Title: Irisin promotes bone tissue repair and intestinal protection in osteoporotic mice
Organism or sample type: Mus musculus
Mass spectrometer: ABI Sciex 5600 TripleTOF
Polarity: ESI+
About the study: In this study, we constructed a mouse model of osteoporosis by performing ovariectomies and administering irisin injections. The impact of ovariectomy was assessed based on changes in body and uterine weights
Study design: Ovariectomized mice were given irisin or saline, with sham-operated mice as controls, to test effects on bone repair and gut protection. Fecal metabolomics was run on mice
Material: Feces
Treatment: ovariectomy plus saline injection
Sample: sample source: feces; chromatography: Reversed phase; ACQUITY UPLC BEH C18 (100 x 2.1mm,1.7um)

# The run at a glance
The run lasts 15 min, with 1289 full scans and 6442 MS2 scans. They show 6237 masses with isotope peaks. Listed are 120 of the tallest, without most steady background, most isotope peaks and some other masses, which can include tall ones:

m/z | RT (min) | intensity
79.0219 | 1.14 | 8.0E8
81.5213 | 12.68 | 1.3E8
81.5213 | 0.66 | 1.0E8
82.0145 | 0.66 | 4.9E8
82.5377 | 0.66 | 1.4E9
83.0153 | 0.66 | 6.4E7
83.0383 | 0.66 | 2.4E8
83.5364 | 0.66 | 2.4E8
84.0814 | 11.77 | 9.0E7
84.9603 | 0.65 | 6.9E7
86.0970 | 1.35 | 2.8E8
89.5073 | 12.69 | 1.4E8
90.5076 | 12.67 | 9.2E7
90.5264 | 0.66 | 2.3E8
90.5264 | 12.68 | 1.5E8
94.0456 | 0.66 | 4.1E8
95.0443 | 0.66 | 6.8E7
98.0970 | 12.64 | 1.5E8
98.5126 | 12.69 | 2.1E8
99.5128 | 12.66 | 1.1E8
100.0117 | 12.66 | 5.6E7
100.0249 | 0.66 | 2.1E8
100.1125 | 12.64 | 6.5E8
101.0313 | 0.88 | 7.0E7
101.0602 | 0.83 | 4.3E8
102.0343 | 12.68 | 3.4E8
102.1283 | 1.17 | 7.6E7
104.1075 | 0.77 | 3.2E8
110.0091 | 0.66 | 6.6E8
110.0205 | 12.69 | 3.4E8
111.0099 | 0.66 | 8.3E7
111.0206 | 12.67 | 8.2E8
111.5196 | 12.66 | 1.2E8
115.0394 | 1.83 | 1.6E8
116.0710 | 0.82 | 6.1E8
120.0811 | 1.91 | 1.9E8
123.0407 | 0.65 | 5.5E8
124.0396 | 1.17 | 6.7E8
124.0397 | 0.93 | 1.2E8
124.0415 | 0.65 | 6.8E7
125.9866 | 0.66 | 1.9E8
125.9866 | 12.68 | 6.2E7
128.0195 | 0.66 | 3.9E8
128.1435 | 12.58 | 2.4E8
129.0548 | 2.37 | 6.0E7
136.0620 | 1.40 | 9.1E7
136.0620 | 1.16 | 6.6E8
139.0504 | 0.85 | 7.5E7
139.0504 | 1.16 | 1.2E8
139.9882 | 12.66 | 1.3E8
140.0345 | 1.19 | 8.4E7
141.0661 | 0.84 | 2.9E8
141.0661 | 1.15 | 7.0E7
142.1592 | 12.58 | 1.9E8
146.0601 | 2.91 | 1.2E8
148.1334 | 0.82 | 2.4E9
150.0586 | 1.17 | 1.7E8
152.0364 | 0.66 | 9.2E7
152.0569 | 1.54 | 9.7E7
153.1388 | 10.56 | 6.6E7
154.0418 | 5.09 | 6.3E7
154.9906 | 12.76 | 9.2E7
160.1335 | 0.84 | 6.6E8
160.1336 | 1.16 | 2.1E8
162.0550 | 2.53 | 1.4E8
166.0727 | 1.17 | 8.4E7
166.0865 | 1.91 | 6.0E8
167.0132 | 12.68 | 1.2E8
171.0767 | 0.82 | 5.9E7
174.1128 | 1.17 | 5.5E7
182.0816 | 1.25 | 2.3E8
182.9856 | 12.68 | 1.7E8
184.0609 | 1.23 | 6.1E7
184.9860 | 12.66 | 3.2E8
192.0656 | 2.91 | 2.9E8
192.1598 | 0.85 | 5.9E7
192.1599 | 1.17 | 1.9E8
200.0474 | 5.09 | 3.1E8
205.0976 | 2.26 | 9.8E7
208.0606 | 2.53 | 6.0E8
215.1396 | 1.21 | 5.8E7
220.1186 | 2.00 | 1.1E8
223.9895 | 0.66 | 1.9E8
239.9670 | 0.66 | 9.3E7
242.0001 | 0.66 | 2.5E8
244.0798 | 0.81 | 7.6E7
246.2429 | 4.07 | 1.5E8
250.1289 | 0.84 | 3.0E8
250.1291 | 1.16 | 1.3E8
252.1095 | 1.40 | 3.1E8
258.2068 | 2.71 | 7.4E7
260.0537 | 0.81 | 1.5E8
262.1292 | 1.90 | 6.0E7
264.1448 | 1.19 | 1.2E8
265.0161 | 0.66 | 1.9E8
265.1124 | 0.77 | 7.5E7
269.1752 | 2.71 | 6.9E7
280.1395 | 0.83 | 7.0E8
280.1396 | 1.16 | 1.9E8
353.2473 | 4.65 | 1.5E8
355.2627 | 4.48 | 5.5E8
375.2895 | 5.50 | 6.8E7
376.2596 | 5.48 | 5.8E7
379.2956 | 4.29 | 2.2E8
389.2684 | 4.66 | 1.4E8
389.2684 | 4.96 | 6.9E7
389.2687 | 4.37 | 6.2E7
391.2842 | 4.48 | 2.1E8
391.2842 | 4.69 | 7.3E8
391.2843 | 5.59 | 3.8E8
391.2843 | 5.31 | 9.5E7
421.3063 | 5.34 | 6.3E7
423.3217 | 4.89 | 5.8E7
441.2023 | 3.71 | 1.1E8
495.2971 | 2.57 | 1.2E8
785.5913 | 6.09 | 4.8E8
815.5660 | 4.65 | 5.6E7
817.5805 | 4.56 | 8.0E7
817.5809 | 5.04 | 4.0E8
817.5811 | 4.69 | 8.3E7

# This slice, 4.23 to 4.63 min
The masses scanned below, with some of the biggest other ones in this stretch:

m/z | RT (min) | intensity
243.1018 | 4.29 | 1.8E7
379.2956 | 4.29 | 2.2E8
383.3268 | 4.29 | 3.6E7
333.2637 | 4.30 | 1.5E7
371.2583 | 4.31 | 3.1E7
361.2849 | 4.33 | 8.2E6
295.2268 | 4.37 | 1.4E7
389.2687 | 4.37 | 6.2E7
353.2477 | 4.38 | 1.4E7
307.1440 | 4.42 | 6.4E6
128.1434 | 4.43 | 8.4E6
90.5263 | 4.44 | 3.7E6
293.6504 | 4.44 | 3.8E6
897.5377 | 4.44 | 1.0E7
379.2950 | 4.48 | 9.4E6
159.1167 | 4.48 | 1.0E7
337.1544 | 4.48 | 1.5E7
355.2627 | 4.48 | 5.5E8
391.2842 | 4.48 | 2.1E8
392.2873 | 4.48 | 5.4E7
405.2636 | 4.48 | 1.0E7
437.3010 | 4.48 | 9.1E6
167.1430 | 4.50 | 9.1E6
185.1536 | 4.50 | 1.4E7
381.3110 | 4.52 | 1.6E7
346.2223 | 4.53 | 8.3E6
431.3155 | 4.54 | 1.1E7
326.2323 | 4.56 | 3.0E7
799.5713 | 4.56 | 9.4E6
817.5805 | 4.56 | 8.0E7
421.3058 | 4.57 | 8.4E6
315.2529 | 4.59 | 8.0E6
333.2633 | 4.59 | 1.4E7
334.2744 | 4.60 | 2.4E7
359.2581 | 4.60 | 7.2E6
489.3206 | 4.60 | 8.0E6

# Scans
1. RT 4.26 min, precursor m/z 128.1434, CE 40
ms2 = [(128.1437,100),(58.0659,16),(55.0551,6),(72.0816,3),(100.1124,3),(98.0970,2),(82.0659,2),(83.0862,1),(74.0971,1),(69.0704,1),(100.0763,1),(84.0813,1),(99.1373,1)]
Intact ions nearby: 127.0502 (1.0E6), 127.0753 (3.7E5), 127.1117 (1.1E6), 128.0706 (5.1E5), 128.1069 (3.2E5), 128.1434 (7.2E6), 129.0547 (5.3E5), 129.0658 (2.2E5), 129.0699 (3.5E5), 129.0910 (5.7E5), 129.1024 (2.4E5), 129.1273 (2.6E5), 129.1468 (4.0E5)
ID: Likely formula C8H17N ([M+H]+, ion C8H18N+).
Candidates for C8H17N [M+H]+, with the chance of each: N-ethylhex-2-en-1-amine, CCCC=CCNCC: 0.14; N-Ethyl-hexahydro-1H-azepine, CCN1CCCCCC1: 0.05; N-Ethylcyclohexylamine, CCNC1CCCCC1: 0.03; not listed: 0.78

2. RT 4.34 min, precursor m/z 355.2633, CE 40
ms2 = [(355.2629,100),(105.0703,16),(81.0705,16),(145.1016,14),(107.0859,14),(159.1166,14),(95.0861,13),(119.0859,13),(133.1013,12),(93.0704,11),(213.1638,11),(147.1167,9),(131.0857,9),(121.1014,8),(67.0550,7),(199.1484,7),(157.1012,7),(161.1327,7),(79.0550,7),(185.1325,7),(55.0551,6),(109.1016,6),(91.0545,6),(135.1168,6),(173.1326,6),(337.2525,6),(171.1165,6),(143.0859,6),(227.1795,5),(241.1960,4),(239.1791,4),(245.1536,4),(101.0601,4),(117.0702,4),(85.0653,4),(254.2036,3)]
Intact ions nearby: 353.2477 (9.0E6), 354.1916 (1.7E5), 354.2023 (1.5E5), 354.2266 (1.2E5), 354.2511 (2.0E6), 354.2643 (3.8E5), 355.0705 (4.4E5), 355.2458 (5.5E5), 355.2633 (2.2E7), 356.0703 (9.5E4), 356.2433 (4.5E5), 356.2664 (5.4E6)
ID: The ion is C24H35O2+.

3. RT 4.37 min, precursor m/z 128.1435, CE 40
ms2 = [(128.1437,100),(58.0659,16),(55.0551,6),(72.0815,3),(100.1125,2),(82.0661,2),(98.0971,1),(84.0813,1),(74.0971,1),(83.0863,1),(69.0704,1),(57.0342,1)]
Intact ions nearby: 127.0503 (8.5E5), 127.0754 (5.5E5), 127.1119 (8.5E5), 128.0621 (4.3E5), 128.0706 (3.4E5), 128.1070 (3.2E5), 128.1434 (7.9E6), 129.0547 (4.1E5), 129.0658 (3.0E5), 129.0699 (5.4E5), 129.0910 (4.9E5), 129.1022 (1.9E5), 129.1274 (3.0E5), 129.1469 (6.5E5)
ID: The ion is C8H18N+.

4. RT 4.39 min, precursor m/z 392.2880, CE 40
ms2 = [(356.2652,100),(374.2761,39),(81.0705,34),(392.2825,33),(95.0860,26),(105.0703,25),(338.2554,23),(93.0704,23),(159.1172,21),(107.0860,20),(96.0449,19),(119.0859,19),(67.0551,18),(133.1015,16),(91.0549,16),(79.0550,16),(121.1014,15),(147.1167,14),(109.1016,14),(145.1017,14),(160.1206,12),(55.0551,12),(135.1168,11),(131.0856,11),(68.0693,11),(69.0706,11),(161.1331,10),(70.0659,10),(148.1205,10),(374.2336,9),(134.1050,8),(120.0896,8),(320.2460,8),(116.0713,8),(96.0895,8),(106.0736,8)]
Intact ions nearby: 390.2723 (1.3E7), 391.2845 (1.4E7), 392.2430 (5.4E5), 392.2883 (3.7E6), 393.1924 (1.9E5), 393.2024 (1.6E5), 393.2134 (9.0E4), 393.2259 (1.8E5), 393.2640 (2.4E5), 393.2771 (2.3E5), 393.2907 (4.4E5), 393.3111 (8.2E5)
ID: By mass alone: 159.1172 C12H15+, 105.0703 C8H9+, 95.0860 C7H11+, 93.0704 C7H9+, 81.0705 C6H9+.

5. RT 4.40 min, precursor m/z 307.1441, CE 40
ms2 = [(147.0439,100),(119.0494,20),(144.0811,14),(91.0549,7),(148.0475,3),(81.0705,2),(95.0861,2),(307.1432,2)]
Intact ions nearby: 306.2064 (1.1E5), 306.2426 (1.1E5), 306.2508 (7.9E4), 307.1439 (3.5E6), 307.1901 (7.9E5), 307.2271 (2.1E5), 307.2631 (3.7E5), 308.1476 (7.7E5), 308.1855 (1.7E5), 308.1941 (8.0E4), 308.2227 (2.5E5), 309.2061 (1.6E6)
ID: Tentatively O=C(C=Cc1ccc(O)cc1)NCCc1c[nH]c2ccccc12 (C19H18N2O2, [M+H]+).
Candidates for C19H18N2O2 [M+H]+, with the chance of each: O=C(C=Cc1ccc(O)cc1)NCCc1c[nH]c2ccccc12: 0.56; O=C(C=Cc1ccc(O)cc1)NCCc1cc2ccccc2[nH]1: 0.03; not listed: 0.41

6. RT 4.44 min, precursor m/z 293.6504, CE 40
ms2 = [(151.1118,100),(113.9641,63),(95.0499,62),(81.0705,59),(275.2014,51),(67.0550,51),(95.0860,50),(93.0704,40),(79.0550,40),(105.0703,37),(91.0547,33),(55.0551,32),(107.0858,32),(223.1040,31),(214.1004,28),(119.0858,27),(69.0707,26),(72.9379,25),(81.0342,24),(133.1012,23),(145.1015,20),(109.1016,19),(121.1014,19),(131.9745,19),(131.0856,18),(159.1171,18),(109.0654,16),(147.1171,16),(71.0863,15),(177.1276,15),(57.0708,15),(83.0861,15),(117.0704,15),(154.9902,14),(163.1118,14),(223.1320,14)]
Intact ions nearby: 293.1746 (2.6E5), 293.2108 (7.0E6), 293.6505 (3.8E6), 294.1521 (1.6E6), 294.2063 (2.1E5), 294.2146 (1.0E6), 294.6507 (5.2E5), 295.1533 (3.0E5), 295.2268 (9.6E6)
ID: By mass alone: 93.0704 C7H9+, 91.0547 C7H7+, 81.0705 C6H9+, 79.0550 C6H7+, 67.0550 C5H7+. The spectrum may be mixed.

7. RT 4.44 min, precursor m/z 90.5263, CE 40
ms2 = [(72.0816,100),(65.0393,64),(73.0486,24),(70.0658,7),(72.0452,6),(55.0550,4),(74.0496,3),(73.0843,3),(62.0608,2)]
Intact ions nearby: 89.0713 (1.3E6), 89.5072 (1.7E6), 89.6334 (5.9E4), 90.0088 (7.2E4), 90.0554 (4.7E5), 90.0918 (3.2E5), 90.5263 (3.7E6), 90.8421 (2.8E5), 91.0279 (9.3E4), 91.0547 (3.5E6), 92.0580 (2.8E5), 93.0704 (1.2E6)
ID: Unassigned. The spectrum may be mixed.

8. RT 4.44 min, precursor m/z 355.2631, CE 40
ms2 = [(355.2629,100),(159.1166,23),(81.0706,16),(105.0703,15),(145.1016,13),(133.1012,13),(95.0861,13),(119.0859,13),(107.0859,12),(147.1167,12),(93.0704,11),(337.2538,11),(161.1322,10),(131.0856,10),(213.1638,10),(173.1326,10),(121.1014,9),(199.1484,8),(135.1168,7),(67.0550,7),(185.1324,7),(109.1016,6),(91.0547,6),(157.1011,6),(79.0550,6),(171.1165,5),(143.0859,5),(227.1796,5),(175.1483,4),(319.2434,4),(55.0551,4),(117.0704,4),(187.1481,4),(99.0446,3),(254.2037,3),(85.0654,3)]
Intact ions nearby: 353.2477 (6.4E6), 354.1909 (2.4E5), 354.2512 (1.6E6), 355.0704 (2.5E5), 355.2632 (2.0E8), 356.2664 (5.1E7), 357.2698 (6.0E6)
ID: The ion is C24H35O2+. Likely class: Steroids and steroid derivatives. May be an in-source fragment.

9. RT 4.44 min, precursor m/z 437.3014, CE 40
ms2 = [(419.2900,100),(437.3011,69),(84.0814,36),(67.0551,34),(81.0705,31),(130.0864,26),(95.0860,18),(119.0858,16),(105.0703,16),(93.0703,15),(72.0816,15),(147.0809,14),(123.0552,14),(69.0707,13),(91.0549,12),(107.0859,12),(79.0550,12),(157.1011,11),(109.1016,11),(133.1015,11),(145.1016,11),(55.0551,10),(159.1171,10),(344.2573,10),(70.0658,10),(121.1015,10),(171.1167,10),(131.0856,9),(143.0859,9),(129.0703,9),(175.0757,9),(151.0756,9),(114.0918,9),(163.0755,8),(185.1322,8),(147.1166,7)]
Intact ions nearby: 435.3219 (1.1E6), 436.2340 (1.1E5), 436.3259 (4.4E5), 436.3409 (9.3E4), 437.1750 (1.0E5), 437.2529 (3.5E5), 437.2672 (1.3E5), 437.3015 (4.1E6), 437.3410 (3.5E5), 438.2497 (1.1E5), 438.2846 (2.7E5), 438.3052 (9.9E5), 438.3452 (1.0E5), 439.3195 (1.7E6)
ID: Likely formula C24H40N2O5 ([M+H]+, ion C24H41N2O5+).

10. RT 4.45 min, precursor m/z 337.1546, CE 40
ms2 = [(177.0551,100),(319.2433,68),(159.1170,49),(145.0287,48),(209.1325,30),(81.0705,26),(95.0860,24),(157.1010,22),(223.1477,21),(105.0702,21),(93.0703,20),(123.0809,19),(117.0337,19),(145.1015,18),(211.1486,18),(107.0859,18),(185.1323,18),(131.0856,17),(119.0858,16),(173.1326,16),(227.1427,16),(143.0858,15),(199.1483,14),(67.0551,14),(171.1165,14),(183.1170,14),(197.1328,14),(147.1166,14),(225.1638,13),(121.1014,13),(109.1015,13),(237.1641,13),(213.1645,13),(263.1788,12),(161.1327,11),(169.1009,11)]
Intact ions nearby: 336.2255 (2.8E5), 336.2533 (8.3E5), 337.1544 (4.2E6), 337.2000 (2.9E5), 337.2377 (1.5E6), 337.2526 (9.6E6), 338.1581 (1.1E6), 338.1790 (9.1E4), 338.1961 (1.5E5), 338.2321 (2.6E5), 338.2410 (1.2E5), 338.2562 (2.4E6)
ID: Tentatively COc1cc(C=CC(=O)NCCc2c[nH]c3ccccc23)ccc1O (C20H20N2O3, [M+H]+). The spectrum may be mixed.
Candidates for C20H20N2O3 [M+H]+, with the chance of each: COc1cc(C=CC(=O)NCCc2c[nH]c3ccccc23)ccc1O: 0.54; not listed: 0.46

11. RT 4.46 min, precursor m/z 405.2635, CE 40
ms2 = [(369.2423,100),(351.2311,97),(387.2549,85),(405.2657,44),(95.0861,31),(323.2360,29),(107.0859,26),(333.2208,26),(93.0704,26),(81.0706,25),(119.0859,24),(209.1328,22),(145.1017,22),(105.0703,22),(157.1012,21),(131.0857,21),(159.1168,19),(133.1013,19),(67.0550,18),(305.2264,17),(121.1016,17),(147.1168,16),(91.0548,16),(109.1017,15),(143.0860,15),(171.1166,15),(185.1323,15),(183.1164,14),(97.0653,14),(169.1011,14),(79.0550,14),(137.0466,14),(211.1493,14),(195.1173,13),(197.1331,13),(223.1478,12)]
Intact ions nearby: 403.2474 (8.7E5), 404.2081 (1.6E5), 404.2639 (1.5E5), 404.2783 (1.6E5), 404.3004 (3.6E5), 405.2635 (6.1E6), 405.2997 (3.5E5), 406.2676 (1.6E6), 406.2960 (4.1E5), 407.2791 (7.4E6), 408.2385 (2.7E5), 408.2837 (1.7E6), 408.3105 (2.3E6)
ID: Precursor loses H2O to 387.2549, 2 H2O to 369.2423. Likely formula C24H36O5 ([M+H]+, ion C24H37O5+).
Candidates for C24H36O5 [M+H]+, with the chance of each: 12alpha-hydroxy-3,7-diketocholanic acid, CC(CCC(=O)O)C1CCC2C3C(=O)CC4CC(=O)CCC4(C)C3CC(O)C12C: 0.15; 3alpha,12alpha-Dihydroxy-6-oxo-5beta-chol-7-en-24-oic Acid, CC(CCC(=O)O)C1CCC2C3=CC(=O)C4CC(O)CCC4(C)C3CC(O)C21C: 0.09; 6,7-diketolithocholic acid, CC(CCC(=O)O)C1CCC2C3C(=O)C(=O)C4CC(O)CCC4(C)C3CCC12C: 0.04; 3alpha-Hydroxy-1,7-dioxo-5beta-cholan-24-oic Acid, CC(CCC(=O)O)C1CCC2C3C(=O)CC4CC(O)CC(=O)C4(C)C3CCC12C: 0.04; 2beta,3beta-Dihydroxy-6-oxo-5alpha-chol-7-en-24-oic acid, CC(CCC(=O)O)C1CCC2C3=CC(=O)C4CC(O)C(O)CC4(C)C3CCC21C: 0.03; not listed: 0.65

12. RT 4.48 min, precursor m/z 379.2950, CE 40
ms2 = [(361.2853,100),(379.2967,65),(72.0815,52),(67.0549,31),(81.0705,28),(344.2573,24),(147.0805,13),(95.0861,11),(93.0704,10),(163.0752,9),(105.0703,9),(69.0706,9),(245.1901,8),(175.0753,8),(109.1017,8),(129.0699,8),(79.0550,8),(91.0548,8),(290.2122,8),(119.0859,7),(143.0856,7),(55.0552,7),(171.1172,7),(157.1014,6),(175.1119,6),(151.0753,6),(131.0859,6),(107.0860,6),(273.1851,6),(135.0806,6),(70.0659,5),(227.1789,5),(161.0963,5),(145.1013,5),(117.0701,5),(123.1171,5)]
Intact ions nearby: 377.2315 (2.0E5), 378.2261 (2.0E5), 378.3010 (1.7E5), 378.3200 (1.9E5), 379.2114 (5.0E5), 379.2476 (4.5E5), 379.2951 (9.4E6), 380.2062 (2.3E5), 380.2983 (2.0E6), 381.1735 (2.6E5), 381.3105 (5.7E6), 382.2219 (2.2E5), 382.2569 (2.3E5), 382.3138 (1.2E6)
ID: Likely formula C22H38N2O3 ([M+H]+, ion C22H39N2O3+).

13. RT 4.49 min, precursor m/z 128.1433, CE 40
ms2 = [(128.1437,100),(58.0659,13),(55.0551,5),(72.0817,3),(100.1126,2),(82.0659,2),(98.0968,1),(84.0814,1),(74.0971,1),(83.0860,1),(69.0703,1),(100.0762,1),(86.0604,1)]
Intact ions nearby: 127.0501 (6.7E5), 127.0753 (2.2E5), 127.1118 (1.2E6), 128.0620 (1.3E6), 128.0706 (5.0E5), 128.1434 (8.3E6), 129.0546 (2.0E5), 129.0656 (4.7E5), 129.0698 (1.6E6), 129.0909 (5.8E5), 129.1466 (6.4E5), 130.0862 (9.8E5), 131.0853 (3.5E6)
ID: The ion is C8H18N+.

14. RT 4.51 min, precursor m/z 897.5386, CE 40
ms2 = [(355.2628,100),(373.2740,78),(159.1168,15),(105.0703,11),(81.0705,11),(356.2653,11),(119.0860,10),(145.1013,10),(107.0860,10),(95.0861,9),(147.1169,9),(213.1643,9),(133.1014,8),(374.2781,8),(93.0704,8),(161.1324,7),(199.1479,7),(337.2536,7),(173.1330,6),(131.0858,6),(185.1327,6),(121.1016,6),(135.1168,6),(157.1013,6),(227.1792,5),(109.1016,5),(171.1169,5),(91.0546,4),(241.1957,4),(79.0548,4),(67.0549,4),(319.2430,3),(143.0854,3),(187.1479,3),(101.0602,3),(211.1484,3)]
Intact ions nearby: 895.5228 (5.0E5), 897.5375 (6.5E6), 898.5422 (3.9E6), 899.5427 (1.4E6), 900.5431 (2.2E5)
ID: By mass alone: 159.1168 C12H15+, 145.1013 C11H13+, 119.0860 C9H11+, 105.0703 C8H9+, 81.0705 C6H9+.

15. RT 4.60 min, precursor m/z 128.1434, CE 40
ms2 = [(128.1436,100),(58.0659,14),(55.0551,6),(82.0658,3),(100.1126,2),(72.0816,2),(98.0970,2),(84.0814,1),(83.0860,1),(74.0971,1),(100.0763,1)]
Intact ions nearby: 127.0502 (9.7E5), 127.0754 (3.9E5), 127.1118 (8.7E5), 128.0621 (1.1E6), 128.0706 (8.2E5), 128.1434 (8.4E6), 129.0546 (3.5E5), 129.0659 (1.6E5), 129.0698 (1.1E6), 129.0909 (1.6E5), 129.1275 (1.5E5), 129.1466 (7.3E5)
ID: The ion is C8H18N+.

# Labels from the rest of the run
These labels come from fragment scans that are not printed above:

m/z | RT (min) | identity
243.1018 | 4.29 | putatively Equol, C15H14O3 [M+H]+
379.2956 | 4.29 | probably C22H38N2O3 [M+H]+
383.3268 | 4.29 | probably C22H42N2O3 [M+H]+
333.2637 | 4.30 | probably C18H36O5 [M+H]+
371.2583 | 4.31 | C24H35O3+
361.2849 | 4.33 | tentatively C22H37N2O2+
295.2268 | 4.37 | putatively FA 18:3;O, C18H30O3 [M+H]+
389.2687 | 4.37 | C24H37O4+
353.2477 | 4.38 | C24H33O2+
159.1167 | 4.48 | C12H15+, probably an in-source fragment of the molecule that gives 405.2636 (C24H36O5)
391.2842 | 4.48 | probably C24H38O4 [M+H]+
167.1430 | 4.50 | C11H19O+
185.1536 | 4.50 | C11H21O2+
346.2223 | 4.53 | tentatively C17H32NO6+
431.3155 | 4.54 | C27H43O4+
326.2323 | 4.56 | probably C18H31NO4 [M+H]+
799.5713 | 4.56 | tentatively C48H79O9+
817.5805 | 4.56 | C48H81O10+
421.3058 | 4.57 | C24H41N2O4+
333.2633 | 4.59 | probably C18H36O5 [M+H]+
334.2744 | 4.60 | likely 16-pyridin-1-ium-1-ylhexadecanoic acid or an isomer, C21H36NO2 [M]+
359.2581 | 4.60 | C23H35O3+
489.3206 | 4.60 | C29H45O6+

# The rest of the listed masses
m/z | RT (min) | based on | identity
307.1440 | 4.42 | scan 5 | tentatively O=C(C=Cc1ccc(O)cc1)NCCc1c[nH]c2ccccc12, C19H18N2O2 [M+H]+
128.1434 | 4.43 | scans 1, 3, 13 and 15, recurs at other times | probably C8H17N [M+H]+ (perhaps background, or a peak's tail)
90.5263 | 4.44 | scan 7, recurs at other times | no label (perhaps background, or a peak's tail)
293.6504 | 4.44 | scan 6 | no label
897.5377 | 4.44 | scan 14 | no label
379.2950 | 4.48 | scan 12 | probably C22H38N2O3 [M+H]+
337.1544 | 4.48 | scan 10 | tentatively COc1cc(C=CC(=O)NCCc2c[nH]c3ccccc23)ccc1O, C20H20N2O3 [M+H]+ (the spectrum may be mixed)
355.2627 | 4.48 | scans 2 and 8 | C24H35O2+
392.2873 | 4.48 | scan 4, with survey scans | probably an isotope peak of 391.2842
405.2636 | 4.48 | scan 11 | probably C24H36O5 [M+H]+
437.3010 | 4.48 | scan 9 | probably C24H40N2O5 [M+H]+
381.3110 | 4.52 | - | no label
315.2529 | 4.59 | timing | probably [M+H-H2O]+ of the molecule that gives 333.2633 (C18H36O5)

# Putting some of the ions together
- At 4.48 min, 2 masses probably come from one molecule, C24H36O5: 405.2636 [M+H]+ and 159.1167 fragment.
- At 4.59 min, 2 masses probably come from one molecule, C18H36O5: 333.2633 [M+H]+ and 315.2529 [M+H-H2O]+.